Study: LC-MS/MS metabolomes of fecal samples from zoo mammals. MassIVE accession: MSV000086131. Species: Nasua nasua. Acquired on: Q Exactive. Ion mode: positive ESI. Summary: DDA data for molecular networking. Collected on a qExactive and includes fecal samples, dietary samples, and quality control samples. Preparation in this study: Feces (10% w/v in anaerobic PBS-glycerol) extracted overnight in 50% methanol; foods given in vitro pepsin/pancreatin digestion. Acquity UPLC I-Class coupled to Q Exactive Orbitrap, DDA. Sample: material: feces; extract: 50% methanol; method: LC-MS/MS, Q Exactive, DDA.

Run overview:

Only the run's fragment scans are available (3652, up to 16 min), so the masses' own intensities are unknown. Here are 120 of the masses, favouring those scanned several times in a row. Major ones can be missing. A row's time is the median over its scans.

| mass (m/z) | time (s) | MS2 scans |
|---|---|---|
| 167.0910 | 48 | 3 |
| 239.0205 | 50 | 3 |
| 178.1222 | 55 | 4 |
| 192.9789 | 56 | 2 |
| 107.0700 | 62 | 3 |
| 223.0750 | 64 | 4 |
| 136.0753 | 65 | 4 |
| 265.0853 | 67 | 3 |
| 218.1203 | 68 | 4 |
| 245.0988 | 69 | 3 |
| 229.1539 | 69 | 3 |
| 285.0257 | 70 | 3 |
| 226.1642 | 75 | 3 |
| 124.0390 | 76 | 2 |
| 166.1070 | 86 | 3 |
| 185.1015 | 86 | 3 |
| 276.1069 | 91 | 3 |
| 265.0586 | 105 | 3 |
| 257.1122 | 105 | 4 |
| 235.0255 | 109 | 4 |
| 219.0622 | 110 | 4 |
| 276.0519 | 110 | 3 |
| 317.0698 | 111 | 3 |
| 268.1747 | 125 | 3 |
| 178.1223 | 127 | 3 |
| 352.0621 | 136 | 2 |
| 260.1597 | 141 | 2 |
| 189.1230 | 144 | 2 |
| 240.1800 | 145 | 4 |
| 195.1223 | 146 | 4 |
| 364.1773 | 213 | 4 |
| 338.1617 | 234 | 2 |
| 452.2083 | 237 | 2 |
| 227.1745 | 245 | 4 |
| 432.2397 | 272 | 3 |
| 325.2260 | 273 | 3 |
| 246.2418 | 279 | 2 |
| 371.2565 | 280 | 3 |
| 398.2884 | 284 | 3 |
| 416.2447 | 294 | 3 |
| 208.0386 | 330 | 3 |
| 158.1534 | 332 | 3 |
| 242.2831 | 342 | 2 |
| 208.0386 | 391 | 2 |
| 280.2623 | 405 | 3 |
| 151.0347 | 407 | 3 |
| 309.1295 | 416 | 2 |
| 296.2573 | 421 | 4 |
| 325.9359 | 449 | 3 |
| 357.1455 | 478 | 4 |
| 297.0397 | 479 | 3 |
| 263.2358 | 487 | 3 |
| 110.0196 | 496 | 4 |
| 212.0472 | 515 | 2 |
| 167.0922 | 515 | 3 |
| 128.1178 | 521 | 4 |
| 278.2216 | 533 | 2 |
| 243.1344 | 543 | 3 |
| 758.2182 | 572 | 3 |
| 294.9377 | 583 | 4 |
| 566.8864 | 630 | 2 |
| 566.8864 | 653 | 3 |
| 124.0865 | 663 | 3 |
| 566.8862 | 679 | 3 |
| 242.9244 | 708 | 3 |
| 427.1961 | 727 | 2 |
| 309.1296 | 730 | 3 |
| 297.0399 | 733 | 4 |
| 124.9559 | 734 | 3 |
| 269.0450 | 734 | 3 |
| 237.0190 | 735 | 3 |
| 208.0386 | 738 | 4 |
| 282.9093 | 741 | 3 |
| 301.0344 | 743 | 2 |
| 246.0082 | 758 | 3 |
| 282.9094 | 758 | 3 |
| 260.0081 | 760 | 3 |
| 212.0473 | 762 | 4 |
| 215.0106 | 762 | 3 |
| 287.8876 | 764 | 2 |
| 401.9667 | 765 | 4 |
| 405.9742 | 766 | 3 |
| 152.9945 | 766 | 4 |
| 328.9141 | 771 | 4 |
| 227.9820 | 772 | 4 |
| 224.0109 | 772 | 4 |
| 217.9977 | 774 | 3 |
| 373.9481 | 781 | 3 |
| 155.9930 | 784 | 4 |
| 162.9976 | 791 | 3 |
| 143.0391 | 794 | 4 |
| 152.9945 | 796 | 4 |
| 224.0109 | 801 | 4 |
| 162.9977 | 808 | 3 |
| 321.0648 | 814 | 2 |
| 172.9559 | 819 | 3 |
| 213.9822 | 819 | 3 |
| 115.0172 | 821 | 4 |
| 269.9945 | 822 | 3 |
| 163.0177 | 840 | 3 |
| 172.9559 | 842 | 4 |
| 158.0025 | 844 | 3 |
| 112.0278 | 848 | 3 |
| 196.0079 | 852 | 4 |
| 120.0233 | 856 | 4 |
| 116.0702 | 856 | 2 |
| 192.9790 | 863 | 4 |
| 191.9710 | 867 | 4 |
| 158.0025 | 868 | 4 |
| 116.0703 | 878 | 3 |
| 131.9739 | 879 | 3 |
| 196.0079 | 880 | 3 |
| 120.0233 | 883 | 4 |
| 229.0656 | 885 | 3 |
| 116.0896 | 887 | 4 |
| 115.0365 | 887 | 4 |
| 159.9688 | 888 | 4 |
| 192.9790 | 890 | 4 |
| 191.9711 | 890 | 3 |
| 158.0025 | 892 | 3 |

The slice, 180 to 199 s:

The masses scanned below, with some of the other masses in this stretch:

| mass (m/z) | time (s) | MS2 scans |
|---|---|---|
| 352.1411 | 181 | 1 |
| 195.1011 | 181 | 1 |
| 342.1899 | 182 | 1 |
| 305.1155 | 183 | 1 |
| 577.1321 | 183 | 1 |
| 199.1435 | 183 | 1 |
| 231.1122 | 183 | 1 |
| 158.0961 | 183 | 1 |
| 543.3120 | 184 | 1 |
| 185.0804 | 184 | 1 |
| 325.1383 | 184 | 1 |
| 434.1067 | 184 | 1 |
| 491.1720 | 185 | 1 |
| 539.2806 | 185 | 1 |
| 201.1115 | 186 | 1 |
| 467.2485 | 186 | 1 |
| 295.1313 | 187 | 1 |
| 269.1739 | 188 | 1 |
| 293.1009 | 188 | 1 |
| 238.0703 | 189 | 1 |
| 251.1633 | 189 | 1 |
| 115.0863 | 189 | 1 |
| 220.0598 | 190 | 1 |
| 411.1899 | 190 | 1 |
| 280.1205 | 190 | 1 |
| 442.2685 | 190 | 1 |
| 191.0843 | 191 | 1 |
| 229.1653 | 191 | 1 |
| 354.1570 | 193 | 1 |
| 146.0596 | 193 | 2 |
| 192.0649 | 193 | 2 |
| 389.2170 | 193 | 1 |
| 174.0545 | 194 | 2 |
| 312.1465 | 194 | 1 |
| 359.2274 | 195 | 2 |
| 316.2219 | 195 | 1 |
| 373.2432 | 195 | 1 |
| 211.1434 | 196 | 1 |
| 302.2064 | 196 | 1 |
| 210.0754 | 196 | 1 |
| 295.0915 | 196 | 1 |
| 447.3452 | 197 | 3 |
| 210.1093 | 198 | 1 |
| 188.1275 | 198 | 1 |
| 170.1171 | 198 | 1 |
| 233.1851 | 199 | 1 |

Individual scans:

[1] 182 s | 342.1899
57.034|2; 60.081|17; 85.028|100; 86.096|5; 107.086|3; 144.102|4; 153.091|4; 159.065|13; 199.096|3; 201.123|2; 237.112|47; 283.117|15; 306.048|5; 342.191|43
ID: Fragments: 283.117 C14H19O6+, 237.112 C13H17O4+, 85.028 C4H5O2+, 60.081 C3H10N+. Fragments are those of a acylcarnitine. Mass fits CAR 10:3;O2, C17H27NO6, as [M+H]+.

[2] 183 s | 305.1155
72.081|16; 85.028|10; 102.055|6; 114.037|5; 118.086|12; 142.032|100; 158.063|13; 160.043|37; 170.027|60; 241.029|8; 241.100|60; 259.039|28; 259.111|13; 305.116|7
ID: Fragment formulas: 241.100 C11H17N2O2S+, 170.027 C7H8NO2S+, 160.043 C6H10NO2S+, 158.063 C7H12NOS+, 142.032 C6H8NOS+, 72.081 C4H10N+. Ion formula C12H21N2O5S+; adduct and structure open. Confidence 0.99. Class: Carboxylic acids and derivatives.

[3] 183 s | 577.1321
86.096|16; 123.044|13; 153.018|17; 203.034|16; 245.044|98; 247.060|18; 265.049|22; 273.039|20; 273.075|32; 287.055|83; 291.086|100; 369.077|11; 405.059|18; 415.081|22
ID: Neutral losses: C6H10O5 to 415.081. By mass alone: 123.044 C7H7O2+, 86.096 C5H12N+. Possible markers: 86.096 (leucine or isoleucine immonium).

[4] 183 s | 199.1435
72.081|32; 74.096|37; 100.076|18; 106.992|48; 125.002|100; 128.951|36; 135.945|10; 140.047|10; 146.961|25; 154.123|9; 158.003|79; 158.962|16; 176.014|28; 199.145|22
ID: Ion formula probably C10H19N2O2+. This scan alone may not settle the call. Some main peaks are unassigned, so the spectrum may be mixed.

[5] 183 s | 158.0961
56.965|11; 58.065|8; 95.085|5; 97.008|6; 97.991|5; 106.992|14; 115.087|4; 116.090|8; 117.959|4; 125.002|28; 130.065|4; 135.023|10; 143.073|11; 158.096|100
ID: Neutral losses: C2H4 to 130.065. Ion formula C11H12N+; adduct and structure open. May be an in-source fragment.

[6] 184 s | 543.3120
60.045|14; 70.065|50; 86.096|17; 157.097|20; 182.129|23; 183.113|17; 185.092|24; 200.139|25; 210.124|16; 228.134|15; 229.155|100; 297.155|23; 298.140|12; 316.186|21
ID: Fragment formulas: 297.155 C13H21N4O4+, 229.155 C11H21N2O3+, 200.139 C9H18N3O2+, 185.092 C8H13N2O3+, 182.129 C9H16N3O+, 70.065 C4H8N+. Ion C24H43N6O8+, likely [M+H]+ of C24H42N6O8; structure open. Confidence 0.99. Class: Carboxylic acids and derivatives.

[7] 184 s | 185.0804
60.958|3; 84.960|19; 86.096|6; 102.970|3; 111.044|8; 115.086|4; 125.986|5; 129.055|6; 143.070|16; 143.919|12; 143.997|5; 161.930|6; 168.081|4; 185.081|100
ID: Neutral losses: C2H2O to 143.070. By mass alone: 143.070 C7H11O3+, 129.055 C6H9O3+, 115.086 C5H11N2O+, 111.044 C6H7O2+.

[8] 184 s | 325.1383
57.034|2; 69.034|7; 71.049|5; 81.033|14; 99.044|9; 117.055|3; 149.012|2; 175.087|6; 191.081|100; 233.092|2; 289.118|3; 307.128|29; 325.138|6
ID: Neutral losses: H2O to 307.128. Likely Quinoxalinedione + 2Methyl +, Cc1cc2[nH]c(=O)c(=O)n(CC(O)C(O)C(O)CO)c2cc1C (C15H20N2O6, [M+H]+). Confidence 0.84. Class: Diazanaphthalenes.
Candidates for C15H20N2O6 [M+H]+, with the chance of each: Quinoxalinedione + 2Methyl +, Cc1cc2[nH]c(=O)c(=O)n(CC(O)C(O)C(O)CO)c2cc1C: 84% | something else: 16%

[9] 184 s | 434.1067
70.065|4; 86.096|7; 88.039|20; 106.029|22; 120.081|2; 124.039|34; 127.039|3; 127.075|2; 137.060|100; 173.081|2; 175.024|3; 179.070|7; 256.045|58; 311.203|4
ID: The ion is best explained as C20H20NO10+.

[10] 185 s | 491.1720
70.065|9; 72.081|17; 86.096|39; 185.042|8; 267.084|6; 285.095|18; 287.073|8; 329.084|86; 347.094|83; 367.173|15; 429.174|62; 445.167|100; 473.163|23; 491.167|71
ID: Neutral losses: H2O to 473.163, CH2O2 to 445.167. By mass alone: 86.096 C5H12N+, 72.081 C4H10N+, 70.065 C4H8N+. Possible markers: 86.096 (leucine or isoleucine immonium).

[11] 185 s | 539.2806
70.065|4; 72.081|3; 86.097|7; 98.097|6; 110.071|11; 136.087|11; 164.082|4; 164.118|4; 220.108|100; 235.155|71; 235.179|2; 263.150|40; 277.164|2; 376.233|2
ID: By mass alone: 136.087 C7H10N3+, 110.071 C5H8N3+, 98.097 C6H12N+, 86.097 C5H12N+. Tentative formulas, best first: C24H39N6O8+ 0.23.

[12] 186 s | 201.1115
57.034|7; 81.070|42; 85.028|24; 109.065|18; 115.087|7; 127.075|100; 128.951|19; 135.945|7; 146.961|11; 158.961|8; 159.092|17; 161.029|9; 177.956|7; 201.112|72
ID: Ion formula C10H17O4+; adduct and structure open. Confidence 0.99.

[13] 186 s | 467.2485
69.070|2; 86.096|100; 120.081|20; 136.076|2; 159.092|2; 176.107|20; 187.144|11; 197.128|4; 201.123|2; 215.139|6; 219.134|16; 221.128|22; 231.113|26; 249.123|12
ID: Assigned ions: 231.113 C13H15N2O2+, 86.096 C5H12N+. Ion formula C22H35N4O7+; adduct and structure open. Confidence 1.00. Class: Polypeptides.

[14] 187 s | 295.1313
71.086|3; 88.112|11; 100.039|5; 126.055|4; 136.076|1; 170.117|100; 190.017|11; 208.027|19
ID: Tentative formulas, best first: C11H23N2O5S+ 0.64. The first would be C11H22N2O5S as [M+H]+. Assuming C11H23N2O5S+: assigned product ions: 208.027 C6H10NO5S+, 170.117 C9H16NO2+, 100.039 C4H6NO2+, 88.112 C5H14N+.

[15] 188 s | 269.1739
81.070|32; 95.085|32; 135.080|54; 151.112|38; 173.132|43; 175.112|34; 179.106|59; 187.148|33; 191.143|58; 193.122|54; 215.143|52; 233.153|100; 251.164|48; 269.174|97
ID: Ion C15H25O4+, likely [M+H]+ of C15H24O4; structure open. Confidence 0.89.
Candidates for C15H24O4 [M+H]+, with the chance of each: Deoxydihydro-artemisinin, CC1CCC2C(C)C(O)OC3OC4(C)CCC1C32O4: 10% | CC1CCC2C(C)COC3OC4(C)CCC1C32OO4: 3% | something else: 87%

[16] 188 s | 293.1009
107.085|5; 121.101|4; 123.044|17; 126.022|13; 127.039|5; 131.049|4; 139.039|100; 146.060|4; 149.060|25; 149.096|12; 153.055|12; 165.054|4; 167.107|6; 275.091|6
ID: Tentatively Oc1cc(O)c(CC(O)Cc2ccc(O)c(O)c2)c(O)c1 (C15H16O6, [M+H]+). Confidence 0.65.
Candidates for C15H16O6 [M+H]+, with the chance of each: Oc1cc(O)c(CC(O)Cc2ccc(O)c(O)c2)c(O)c1: 65% | Oc1cc(O)c(CCC(O)c2cccc(O)c2O)c(O)c1: 5% | Oc1cc(O)cc(CC(O)Cc2c(O)cc(O)cc2O)c1: 4% | something else: 26%

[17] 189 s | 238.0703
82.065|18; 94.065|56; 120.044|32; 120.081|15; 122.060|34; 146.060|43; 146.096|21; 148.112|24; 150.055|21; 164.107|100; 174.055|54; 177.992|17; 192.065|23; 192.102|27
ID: Neutral losses: CH2O2 to 192.065, CH2O2 + H2O to 174.055. Peaks explained: 174.055 C10H8NO2+, 146.060 C9H8NO+, 122.060 C7H8NO+, 94.065 C6H8N+. Ion C11H12NO5+, likely [M+H]+ of C11H11NO5; structure open. Confidence 0.80.
Candidates for C11H11NO5 [M+H]+, with the chance of each: O=CNc1ccccc1C(=O)CC(O)C(=O)O (in silico): 12% | something else: 88%

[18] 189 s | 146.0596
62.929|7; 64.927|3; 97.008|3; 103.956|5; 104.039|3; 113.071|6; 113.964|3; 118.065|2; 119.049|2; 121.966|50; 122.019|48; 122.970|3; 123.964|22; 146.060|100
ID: Ion formula probably C9H8NO+. May be an in-source fragment. Some main peaks are unassigned, so the spectrum may be mixed.

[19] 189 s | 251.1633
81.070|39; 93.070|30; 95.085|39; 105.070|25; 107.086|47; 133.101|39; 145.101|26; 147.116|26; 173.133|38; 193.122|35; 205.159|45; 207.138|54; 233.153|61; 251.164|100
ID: Comes out with scan 15, and together they fit one molecule, C15H24O4, as [M+H]+ there and [M+H-H2O]+ here. The ion is then C15H23O3+.

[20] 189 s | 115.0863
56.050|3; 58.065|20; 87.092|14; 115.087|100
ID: Neutral losses: CO to 87.092. Tentatively 1,3-Dimethyl-2-imidazolidinone, CN1CCN(C)C1=O (C5H10N2O, [M+H]+). Confidence 0.68.
Candidates for C5H10N2O [M+H]+, with the chance of each: 1,3-Dimethyl-2-imidazolidinone, CN1CCN(C)C1=O: 68% | 1-methylpiperazin-2-one, CN1CCNCC1=O: 7% | something else: 25%

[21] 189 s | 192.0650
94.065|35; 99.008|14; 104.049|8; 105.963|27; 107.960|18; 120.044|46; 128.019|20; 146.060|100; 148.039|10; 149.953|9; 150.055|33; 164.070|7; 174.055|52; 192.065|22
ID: Fragment formulas: 174.055 C10H8NO2+, 146.060 C9H8NO+, 120.044 C7H6NO+. Ion formula C10H10NO3+; adduct and structure open. Confidence 1.00.

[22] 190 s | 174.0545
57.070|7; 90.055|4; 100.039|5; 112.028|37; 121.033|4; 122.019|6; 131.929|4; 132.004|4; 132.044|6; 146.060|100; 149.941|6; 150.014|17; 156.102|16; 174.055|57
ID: Neutral losses: CO to 146.060. Assigned product ions: 146.060 C9H8NO+, 132.044 C8H6NO+. Ion formula probably C10H8NO2+. Confidence 0.88.

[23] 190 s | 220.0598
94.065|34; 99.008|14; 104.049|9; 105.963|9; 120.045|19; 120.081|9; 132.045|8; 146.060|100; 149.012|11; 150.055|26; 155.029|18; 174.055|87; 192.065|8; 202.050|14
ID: Comes out with scan 17, and the two masses fit one molecule, C11H11NO5, as [M+H]+ there and [M+H-H2O]+ here. That would make the ion C11H10NO4+.
Candidates for C11H9NO4 [M+H]+, with the chance of each: 2,5-dioxo-1-phenylpyrrolidine-3-carboxylic acid, O=C(O)C1CC(=O)N(c2ccccc2)C1=O: 15% | something else: 85%

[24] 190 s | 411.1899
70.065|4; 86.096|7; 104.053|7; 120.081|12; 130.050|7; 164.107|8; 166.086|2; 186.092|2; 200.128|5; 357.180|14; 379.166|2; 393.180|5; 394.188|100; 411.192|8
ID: Ion C23H27N2O5+, likely [M+H]+ of C23H26N2O5; structure open. Confidence 0.99.
Candidates for C23H26N2O5 [M+H]+, with the chance of each: Brucine N-oxide, COc1cc2c(cc1OC)C13CC[N+]4([O-])CC5=CCOC6CC(=O)N2C1C6C5CC34: 45% | isobrucine N-oxide, COc1cc2c(cc1OC)C13CC[N+]4([O-])CC(=CCO)C(CC14)C1=CCC(=O)N2C13: 18% | COc1cc2c(cc1OC)[N+]1([O-])C(=O)CC3OCC=C4CN5CCC26C5CC4C3C61: 6% | something else: 31%

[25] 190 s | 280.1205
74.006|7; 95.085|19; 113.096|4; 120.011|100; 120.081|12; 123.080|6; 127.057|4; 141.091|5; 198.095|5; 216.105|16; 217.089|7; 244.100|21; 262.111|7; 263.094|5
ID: Ion C11H22NO5S+, likely [M+H]+ of C11H21NO5S; structure open. Confidence 0.99. Class: Carboxylic acids and derivatives.
Candidates for C11H21NO5S [M+H]+, with the chance of each: CCCCCC(O)C(SCC(N)C(=O)O)C(=O)O (in silico): 15% | something else: 85%

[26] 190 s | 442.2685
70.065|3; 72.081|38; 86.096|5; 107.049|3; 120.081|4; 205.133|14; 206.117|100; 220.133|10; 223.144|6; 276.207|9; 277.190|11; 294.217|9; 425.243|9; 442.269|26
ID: Ion C25H36N3O4+, likely [M+H]+ of C25H35N3O4; structure open. Confidence 0.95. Class: Phenols.
Candidates for C25H35N3O4 [M+H]+, with the chance of each: NCCCCN(CCCNC(=O)CCc1ccc(O)cc1)C(=O)CCc1ccc(O)cc1 (in silico): 17% | O=C(CCc1ccc(O)cc1)NCCCCNCCCNC(=O)CCc1ccc(O)cc1 (in silico): 3% | something else: 80%

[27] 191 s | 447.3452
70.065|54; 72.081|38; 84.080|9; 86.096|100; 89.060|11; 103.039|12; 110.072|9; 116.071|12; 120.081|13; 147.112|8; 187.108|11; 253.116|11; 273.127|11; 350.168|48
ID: By mass alone: 120.081 C8H10N+, 103.039 C4H7O3+, 86.096 C5H12N+, 72.081 C4H10N+, 70.065 C4H8N+. Possible markers: 86.096 (leucine or isoleucine immonium), 70.065 (proline immonium).

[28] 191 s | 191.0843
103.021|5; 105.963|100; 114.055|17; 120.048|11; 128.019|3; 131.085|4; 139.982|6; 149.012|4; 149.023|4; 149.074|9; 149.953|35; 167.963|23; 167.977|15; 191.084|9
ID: Ion formula probably C7H15N2O2S+. This spectrum alone may not be enough to confirm it. Some main peaks are unassigned, so the spectrum may be mixed.

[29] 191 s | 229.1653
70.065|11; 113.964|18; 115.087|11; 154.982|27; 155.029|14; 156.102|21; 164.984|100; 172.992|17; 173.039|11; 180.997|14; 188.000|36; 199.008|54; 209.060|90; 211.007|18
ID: Ion formula probably C10H21N4O2+. This spectrum alone may not be enough to confirm it. Some main peaks are unassigned, so the spectrum may be mixed.

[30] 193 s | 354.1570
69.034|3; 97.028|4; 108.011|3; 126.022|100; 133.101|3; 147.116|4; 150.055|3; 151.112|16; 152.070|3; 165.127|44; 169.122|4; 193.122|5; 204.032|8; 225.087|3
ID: Ion formula probably C14H28NO7S+. This scan alone may not settle the call. Confidence 0.74.

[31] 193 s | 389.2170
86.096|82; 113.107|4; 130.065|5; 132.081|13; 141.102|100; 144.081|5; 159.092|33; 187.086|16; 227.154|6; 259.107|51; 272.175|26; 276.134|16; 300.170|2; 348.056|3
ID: Tentatively CCC(C)C(NC(=O)C(N)Cc1c[nH]c2ccccc12)C(=O)NC(C)C(=O)O or a related isomer (C20H28N4O4, [M+H]+). Confidence 0.52.

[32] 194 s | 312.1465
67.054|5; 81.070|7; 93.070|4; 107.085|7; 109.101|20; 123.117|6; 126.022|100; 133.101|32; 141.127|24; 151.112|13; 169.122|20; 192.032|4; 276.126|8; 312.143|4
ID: Fragments: 133.101 C10H13+, 126.022 C2H8NO3S+. Ion C12H26NO6S+, likely [M+H]+ of C12H25NO6S; structure open. Confidence 0.97. Class: Fatty Acyls.

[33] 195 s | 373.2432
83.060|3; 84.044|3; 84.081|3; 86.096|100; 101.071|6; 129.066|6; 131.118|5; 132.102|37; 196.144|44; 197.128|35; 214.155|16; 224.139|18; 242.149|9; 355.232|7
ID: Tentatively Gln-Leu-Ile, CCC(C)C(NC(=O)C(CC(C)C)NC(=O)C(N)CCC(N)=O)C(=O)O or a related isomer (C17H32N4O5, [M+H]+). Confidence 0.51. Class: Carboxylic acids and derivatives.

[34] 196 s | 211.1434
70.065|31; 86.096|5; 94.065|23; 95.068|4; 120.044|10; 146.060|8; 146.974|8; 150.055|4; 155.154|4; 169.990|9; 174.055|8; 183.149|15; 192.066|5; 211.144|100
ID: Neutral losses: CO to 183.149. Assigned product ions: 183.149 C10H19N2O+, 155.154 C9H19N2+, 94.065 C6H8N+, 86.096 C5H12N+, 70.065 C4H8N+. Tentatively Cyclo(proline-leucine), CC(C)CC1NC(=O)C2CCCN2C1=O or a related isomer (C11H18N2O2, [M+H]+). Confidence 0.58. Class: Carboxylic acids and derivatives.
Candidates for C11H18N2O2 [M+H]+, with the chance of each: Cyclo(proline-leucine), CC(C)CC1NC(=O)C2CCCN2C1=O: 38% | something else: 62%

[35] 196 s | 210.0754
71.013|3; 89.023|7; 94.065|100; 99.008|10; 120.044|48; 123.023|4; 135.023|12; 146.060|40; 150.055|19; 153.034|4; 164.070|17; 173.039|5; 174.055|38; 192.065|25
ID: Ion C10H12NO4+, likely [M+H]+ of C10H11NO4; structure open. Confidence 1.00. Class: Organooxygen compounds.
Candidates for C10H11NO4 [M+H]+, with the chance of each: 4-anilino-3-hydroxy-4-oxobutanoic acid, O=C(O)CC(O)C(=O)Nc1ccccc1: 23% | Nc1ccccc1C(=O)CC(O)C(=O)O (in silico): 12% | something else: 65%

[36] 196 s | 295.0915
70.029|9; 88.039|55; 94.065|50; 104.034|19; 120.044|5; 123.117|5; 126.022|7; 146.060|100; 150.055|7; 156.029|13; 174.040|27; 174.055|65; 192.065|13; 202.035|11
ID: Assigned product ions: 174.055 C10H8NO2+, 146.060 C9H8NO+, 94.065 C6H8N+, 88.039 C3H6NO2+. Level 3: related to the [M+H]+ ion of a known compound, CC(=O)NC(CC(=O)c1ccccc1N)C(=O)O, with +CO2 (+43.9898 Da). Ion C13H15N2O6+, neutral C13H14N2O6. Suggests a carboxyl group added. Treat the relationship as a lead only.

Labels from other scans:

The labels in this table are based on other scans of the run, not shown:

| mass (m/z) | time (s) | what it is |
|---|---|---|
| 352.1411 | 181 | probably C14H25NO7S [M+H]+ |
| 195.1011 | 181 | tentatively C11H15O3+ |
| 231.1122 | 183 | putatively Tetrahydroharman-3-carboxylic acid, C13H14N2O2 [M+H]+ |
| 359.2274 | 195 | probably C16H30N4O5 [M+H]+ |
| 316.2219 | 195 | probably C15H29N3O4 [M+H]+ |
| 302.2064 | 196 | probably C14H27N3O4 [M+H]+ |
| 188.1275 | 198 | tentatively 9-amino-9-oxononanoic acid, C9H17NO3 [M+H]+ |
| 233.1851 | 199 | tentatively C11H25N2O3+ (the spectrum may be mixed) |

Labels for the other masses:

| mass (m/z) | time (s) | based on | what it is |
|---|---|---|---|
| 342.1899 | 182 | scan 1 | CAR 10:3;O2, C17H27NO6 [M+H]+ |
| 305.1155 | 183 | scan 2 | C12H21N2O5S+ |
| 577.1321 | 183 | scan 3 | not assigned |
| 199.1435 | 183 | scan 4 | tentatively C10H19N2O2+ (the spectrum may be mixed) |
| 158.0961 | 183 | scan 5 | probably C11H12N+ |
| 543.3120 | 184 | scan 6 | probably C24H42N6O8 [M+H]+ |
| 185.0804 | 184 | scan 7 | not assigned |
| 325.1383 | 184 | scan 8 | likely Quinoxalinedione + 2Methyl +, C15H20N2O6 [M+H]+ |
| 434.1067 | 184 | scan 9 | C20H20NO10+ |
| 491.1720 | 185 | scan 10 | not assigned |
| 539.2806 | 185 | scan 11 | not assigned |
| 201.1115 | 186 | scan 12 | C10H17O4+ |
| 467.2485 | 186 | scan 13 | C22H35N4O7+ |
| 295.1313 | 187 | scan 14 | not assigned |
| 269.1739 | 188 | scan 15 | probably C15H24O4 [M+H]+ |
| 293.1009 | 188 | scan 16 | tentatively Oc1cc(O)c(CC(O)Cc2ccc(O)c(O)c2)c(O)c1, C15H16O6 [M+H]+ |
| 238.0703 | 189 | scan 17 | probably C11H11NO5 [M+H]+ |
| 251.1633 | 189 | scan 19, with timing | probably [M+H-H2O]+ of the molecule that gives 269.1739 (C15H24O4) |
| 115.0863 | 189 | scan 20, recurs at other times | tentatively 1,3-Dimethyl-2-imidazolidinone, C5H10N2O [M+H]+ (perhaps background, or a peak's tail) |
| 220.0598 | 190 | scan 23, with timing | probably [M+H-H2O]+ of the molecule that gives 238.0703 (C11H11NO5) |
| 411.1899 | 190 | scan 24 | probably C23H26N2O5 [M+H]+ |
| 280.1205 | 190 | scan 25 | probably C11H21NO5S [M+H]+ |
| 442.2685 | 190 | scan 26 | probably C25H35N3O4 [M+H]+ |
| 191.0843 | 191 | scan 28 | tentatively C7H15N2O2S+ (the spectrum may be mixed) |
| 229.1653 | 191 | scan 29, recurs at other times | tentatively C10H21N4O2+ (the spectrum may be mixed) (perhaps background, or a peak's tail) |
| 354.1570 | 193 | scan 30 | tentatively C14H28NO7S+ |
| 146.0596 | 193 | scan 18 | tentatively C9H8NO+ (the spectrum may be mixed) |
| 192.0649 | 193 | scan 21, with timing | probably [M+H-H2O]+ of the molecule that gives 210.0754 (C10H11NO4) |
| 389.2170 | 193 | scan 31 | tentatively CCC(C)C(NC(=O)C(N)Cc1c[nH]c2ccccc12)C(=O)NC(C)C(=O)O or an isomer, C20H28N4O4 [M+H]+ |
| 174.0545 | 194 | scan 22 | tentatively C10H8NO2+ |
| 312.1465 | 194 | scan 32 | probably C12H25NO6S [M+H]+ |
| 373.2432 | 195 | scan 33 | tentatively Gln-Leu-Ile or an isomer, C17H32N4O5 [M+H]+ |
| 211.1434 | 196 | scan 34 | tentatively Cyclo(proline-leucine) or an isomer, C11H18N2O2 [M+H]+ |
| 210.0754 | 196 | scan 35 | probably C10H11NO4 [M+H]+ |
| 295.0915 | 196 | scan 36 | probably C13H14N2O6 [M+H]+ |
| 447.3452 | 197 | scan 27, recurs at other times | not assigned (perhaps background, or a peak's tail) |
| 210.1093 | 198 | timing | probably [M+Na]+ of the molecule that gives 188.1275 (tentatively 9-amino-9-oxononanoic acid) |
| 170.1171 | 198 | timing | probably [M+H-H2O]+ of the molecule that gives 188.1275 (tentatively 9-amino-9-oxononanoic acid) |

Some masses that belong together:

- At 188 s, 2 masses probably come from one molecule, C15H24O4: 269.1739 [M+H]+ and 251.1633 [M+H-H2O]+.
- At 189 s, 2 masses probably come from one molecule, C11H11NO5: 238.0703 [M+H]+ and 220.0598 [M+H-H2O]+.
- At 196 s, 2 masses probably come from one molecule, C10H11NO4: 210.0754 [M+H]+ and 192.0649 [M+H-H2O]+.
- At 198 s, 3 masses probably come from one molecule, tentatively 9-amino-9-oxononanoic acid (C9H17NO3): 188.1275 [M+H]+, 210.1093 [M+Na]+ and 170.1171 [M+H-H2O]+.